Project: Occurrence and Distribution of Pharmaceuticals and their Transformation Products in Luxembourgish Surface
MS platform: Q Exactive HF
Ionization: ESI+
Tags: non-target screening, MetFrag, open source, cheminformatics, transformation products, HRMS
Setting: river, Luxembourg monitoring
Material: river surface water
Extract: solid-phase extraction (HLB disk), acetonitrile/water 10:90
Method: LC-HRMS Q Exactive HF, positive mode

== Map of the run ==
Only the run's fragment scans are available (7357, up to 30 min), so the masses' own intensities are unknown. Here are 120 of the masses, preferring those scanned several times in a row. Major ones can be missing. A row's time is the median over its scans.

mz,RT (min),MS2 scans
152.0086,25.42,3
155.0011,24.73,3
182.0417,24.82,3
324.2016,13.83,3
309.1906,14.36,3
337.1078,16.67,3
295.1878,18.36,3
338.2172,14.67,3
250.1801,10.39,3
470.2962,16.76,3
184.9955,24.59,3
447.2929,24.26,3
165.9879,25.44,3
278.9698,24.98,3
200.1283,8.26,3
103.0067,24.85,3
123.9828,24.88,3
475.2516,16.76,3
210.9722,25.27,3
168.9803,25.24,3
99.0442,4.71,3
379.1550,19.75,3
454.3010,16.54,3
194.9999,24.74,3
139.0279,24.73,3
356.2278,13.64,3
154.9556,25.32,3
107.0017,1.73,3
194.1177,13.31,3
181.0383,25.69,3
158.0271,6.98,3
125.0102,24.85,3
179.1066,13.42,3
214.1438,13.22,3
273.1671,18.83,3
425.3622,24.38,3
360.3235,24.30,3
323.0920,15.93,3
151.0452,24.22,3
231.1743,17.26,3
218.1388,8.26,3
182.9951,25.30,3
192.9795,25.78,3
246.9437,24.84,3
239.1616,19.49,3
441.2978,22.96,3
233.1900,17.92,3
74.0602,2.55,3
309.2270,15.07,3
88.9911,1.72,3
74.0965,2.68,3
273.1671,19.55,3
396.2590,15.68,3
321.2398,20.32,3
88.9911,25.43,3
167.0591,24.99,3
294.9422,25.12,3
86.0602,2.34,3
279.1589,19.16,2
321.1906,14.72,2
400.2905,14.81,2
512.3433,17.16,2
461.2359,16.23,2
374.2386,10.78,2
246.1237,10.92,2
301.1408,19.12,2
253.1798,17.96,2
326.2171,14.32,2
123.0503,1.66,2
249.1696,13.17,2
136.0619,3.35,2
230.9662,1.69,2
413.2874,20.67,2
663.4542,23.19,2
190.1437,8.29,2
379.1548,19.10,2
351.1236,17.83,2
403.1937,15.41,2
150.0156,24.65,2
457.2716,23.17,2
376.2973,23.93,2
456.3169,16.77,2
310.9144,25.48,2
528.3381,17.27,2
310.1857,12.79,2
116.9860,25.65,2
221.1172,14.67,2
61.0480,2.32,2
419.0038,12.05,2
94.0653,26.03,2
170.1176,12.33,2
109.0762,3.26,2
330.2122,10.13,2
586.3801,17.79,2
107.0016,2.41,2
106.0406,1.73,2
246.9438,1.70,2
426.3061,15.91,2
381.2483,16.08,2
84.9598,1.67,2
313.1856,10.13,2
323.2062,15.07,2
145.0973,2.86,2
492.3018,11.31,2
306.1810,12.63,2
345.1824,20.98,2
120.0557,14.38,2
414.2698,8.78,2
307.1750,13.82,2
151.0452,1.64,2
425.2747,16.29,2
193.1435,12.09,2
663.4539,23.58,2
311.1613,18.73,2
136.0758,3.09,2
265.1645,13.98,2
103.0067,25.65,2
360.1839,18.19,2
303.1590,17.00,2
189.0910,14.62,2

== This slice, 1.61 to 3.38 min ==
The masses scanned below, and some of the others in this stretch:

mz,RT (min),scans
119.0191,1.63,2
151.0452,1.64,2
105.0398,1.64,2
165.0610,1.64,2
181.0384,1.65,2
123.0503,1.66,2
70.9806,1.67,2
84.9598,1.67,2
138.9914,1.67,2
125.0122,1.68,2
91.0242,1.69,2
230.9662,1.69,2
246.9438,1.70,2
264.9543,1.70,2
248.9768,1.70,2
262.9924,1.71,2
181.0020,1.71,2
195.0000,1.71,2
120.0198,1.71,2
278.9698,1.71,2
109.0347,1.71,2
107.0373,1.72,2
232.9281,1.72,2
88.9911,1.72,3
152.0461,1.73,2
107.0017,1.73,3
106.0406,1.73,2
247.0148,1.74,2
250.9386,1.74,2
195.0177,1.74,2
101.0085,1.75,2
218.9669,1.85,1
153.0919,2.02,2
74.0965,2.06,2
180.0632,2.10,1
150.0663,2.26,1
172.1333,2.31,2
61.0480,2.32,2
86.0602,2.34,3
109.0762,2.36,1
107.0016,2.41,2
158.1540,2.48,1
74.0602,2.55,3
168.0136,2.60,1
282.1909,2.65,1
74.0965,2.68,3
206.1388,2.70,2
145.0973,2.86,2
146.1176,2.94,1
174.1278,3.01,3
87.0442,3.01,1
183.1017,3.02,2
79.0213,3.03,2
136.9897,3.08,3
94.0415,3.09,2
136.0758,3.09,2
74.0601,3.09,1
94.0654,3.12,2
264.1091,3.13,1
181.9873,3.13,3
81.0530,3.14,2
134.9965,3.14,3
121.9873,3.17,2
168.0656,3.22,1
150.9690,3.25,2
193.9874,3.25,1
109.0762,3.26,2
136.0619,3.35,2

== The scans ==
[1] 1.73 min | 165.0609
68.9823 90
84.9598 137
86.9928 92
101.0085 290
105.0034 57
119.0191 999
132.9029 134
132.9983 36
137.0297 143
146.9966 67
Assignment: Reads as magnesium adduct ion (MgC4H13O5+). This scan alone may not settle the call.

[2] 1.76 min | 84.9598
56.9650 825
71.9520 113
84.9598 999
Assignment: Reads as inorganic or metal-containing ion. This scan alone may not settle the call.

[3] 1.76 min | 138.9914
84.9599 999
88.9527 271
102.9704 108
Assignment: Reads as inorganic or metal-containing ion.

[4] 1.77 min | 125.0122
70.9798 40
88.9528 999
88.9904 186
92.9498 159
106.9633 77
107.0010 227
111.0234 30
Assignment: Neutral losses: H2O to 107.0010, 2 H2O to 88.9904.

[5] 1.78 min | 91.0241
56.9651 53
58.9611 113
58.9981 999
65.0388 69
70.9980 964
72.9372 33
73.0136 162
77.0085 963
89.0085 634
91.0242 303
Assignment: Neutral losses: H2O to 73.0136, CH4O to 58.9981.

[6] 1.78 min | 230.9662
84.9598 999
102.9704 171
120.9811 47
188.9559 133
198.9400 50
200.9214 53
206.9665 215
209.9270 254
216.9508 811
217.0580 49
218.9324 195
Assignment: Reads as inorganic or metal-containing ion.

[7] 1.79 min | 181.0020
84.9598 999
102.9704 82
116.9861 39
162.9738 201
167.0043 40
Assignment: Reads as inorganic or metal-containing ion.

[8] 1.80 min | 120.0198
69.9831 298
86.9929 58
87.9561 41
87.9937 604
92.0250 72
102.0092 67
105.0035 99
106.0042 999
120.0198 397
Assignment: Tentative composition C5H2N3O+. Possibly formed in the source.
Peak formulas, by exact mass: m/z 120.0198 precursor | m/z 106.0042 C4N3O+ (loss of CH2) | m/z 92.0250 C4H2N3+ (loss of CO)

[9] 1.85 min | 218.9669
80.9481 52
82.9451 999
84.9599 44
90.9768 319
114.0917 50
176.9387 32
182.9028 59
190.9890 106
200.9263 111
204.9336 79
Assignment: Reads as inorganic or metal-containing ion.

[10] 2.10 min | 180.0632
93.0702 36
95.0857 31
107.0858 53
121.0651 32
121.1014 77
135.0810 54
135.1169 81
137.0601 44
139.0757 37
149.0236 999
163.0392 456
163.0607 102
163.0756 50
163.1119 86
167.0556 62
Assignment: Not annotated.

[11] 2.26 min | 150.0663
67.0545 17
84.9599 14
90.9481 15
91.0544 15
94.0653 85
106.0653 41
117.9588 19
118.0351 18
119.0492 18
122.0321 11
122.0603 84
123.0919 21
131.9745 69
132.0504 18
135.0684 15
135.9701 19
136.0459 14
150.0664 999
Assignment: Tentative composition C7H8N3O+.

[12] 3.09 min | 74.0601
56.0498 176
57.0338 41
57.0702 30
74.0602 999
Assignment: Ion C3H8NO+, likely [M+H]+ of C3H7NO; structure open.
Peak formulas, by exact mass: m/z 74.0602 precursor | m/z 57.0338 C3H5O+ (loss of NH3) | m/z 56.0498 C3H6N+ (loss of H2O)
Candidates for C3H7NO [M+H]+, with the chance of each: Aminoacetone, CC(=O)CN (28%) | not listed (72%)

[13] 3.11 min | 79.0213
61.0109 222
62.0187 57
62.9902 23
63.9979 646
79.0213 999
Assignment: Dimethyl sulfoxide, C[S+](C)[O-]; C2H6OS, [M+H]+. No standard was run.
Peak formulas, by exact mass: m/z 79.0213 precursor | m/z 61.0109 C2H5S+ (loss of H2O)
Candidates for C2H6OS [M+H]+, with the chance of each: Dimethyl sulfoxide, C[S+](C)[O-] (90%) | not listed (10%)

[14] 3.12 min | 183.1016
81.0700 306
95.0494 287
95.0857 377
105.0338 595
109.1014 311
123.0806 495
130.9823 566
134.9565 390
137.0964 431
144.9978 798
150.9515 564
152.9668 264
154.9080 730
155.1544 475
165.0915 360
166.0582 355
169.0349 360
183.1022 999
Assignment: Ion C10H15O3+, likely [M+H]+ of C10H14O3; structure open.

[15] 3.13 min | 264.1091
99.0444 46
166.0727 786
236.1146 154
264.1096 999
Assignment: Ion C11H14N5O3+, likely [M+H]+ of C11H13N5O3; structure open.
Peak formulas, by exact mass: m/z 264.1096 precursor | m/z 236.1146 C10H14N5O2+ (loss of CO) | m/z 166.0727 C6H8N5O+ (loss of C5H6O2) | m/z 99.0444 C5H7O2+ (loss of C6H7N5O)

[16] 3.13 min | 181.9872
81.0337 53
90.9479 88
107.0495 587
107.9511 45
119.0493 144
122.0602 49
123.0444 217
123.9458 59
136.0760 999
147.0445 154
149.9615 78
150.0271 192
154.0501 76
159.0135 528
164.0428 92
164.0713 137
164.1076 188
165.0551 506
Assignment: Reads as inorganic or metal-containing ion. This scan alone may not settle the call.

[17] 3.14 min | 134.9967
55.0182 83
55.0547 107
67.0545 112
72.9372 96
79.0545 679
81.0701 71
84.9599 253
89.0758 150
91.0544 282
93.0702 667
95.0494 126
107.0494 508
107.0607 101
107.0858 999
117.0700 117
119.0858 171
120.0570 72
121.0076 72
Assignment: Small ions: 55.0182 C3H3O+.

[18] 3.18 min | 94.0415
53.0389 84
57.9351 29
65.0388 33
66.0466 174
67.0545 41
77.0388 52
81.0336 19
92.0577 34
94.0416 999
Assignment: Neutral losses: CO to 66.0466. Small ions: 81.0336 C5H5O+, 77.0388 C6H5+, 65.0388 C5H5+, 53.0389 C4H5+.

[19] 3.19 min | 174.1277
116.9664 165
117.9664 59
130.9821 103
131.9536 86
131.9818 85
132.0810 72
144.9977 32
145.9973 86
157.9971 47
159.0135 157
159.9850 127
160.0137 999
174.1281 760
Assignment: Tentative composition C12H16N+. Another ion of the same compound would help confirm this. Much of the strong signal is not assigned to this ion.

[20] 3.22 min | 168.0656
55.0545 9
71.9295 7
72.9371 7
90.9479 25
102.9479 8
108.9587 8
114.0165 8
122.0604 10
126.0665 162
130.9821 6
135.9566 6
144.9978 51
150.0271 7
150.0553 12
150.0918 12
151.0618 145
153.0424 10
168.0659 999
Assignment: Tentative composition C8H10NO3+.

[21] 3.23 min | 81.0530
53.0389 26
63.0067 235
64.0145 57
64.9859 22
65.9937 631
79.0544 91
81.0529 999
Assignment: Tentative composition C5H6N+. The selected precursor is its M+1 isotope peak.

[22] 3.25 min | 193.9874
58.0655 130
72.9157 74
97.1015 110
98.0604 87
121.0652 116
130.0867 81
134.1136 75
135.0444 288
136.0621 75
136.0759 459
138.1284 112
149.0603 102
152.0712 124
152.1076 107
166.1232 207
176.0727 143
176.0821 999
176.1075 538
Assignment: Unknown.

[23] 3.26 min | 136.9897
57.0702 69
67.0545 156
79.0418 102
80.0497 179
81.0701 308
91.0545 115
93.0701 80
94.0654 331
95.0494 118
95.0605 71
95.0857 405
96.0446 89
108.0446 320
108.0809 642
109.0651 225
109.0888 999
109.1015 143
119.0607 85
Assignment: Unknown.

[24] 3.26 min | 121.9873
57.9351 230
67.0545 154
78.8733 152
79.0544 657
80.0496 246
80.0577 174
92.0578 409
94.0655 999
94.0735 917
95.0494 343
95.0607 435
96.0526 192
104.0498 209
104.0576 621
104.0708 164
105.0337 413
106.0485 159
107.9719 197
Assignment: No annotation.

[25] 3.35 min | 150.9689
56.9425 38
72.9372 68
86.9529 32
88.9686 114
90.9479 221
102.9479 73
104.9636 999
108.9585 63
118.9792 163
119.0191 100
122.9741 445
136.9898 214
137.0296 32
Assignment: Reads as inorganic or metal-containing ion.

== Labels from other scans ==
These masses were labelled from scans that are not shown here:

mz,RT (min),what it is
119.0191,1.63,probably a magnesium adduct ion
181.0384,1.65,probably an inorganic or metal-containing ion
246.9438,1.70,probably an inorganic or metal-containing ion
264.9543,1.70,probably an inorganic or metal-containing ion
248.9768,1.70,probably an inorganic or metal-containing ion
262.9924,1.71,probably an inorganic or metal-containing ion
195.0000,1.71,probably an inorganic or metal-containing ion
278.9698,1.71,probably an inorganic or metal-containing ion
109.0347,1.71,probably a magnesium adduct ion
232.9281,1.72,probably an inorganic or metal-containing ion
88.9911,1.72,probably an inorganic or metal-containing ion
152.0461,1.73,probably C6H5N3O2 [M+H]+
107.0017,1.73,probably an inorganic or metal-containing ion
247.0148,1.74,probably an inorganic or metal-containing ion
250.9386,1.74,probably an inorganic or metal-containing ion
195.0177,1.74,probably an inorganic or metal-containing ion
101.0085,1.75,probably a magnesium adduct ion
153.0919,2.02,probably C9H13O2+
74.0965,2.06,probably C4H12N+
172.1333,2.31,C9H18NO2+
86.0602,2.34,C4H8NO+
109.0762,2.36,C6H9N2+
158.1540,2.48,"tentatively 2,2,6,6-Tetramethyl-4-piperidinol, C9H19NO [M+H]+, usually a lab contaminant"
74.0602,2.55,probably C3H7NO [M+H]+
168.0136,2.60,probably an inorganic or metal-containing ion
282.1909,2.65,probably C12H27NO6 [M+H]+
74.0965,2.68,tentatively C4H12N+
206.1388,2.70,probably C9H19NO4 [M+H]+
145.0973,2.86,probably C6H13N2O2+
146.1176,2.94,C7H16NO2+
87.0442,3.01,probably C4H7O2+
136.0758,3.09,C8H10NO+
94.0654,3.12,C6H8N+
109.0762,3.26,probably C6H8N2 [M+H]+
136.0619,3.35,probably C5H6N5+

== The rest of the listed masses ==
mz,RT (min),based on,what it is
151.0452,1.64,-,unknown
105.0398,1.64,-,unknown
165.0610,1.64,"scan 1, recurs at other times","probably a magnesium adduct ion (perhaps background, or a peak's tail)"
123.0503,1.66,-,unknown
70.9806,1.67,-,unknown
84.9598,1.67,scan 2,probably an inorganic or metal-containing ion
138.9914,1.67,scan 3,probably an inorganic or metal-containing ion
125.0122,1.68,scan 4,unknown
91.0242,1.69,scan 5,unknown
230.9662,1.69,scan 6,probably an inorganic or metal-containing ion
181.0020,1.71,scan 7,probably an inorganic or metal-containing ion
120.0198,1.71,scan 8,tentatively C5H2N3O+
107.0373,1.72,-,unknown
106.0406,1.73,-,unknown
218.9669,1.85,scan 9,probably an inorganic or metal-containing ion
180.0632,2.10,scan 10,unknown
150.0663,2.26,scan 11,tentatively C7H8N3O+
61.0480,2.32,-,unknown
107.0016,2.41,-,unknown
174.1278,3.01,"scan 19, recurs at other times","tentatively C12H16N+ (the spectrum may be mixed) (perhaps background, or a peak's tail)"
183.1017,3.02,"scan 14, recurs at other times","probably C10H14O3 [M+H]+ (perhaps background, or a peak's tail)"
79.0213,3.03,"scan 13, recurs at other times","Dimethyl sulfoxide, C2H6OS [M+H]+, usually a lab contaminant (perhaps background, or a peak's tail)"
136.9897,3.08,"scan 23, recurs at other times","unknown (perhaps background, or a peak's tail)"
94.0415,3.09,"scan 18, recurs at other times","unknown (perhaps background, or a peak's tail)"
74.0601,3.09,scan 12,probably C3H7NO [M+H]+
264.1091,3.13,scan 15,probably C11H13N5O3 [M+H]+
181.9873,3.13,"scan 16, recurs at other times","probably an inorganic or metal-containing ion (perhaps background, or a peak's tail)"
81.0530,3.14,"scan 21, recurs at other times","perhaps an isotope peak of C5H6N+ (perhaps background, or a peak's tail)"
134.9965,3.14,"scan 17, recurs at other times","unknown (perhaps background, or a peak's tail)"
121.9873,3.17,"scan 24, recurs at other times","unknown (perhaps background, or a peak's tail)"
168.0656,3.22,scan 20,tentatively C8H10NO3+
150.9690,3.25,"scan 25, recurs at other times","probably an inorganic or metal-containing ion (perhaps background, or a peak's tail)"
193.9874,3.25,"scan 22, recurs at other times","unknown (perhaps background, or a peak's tail)"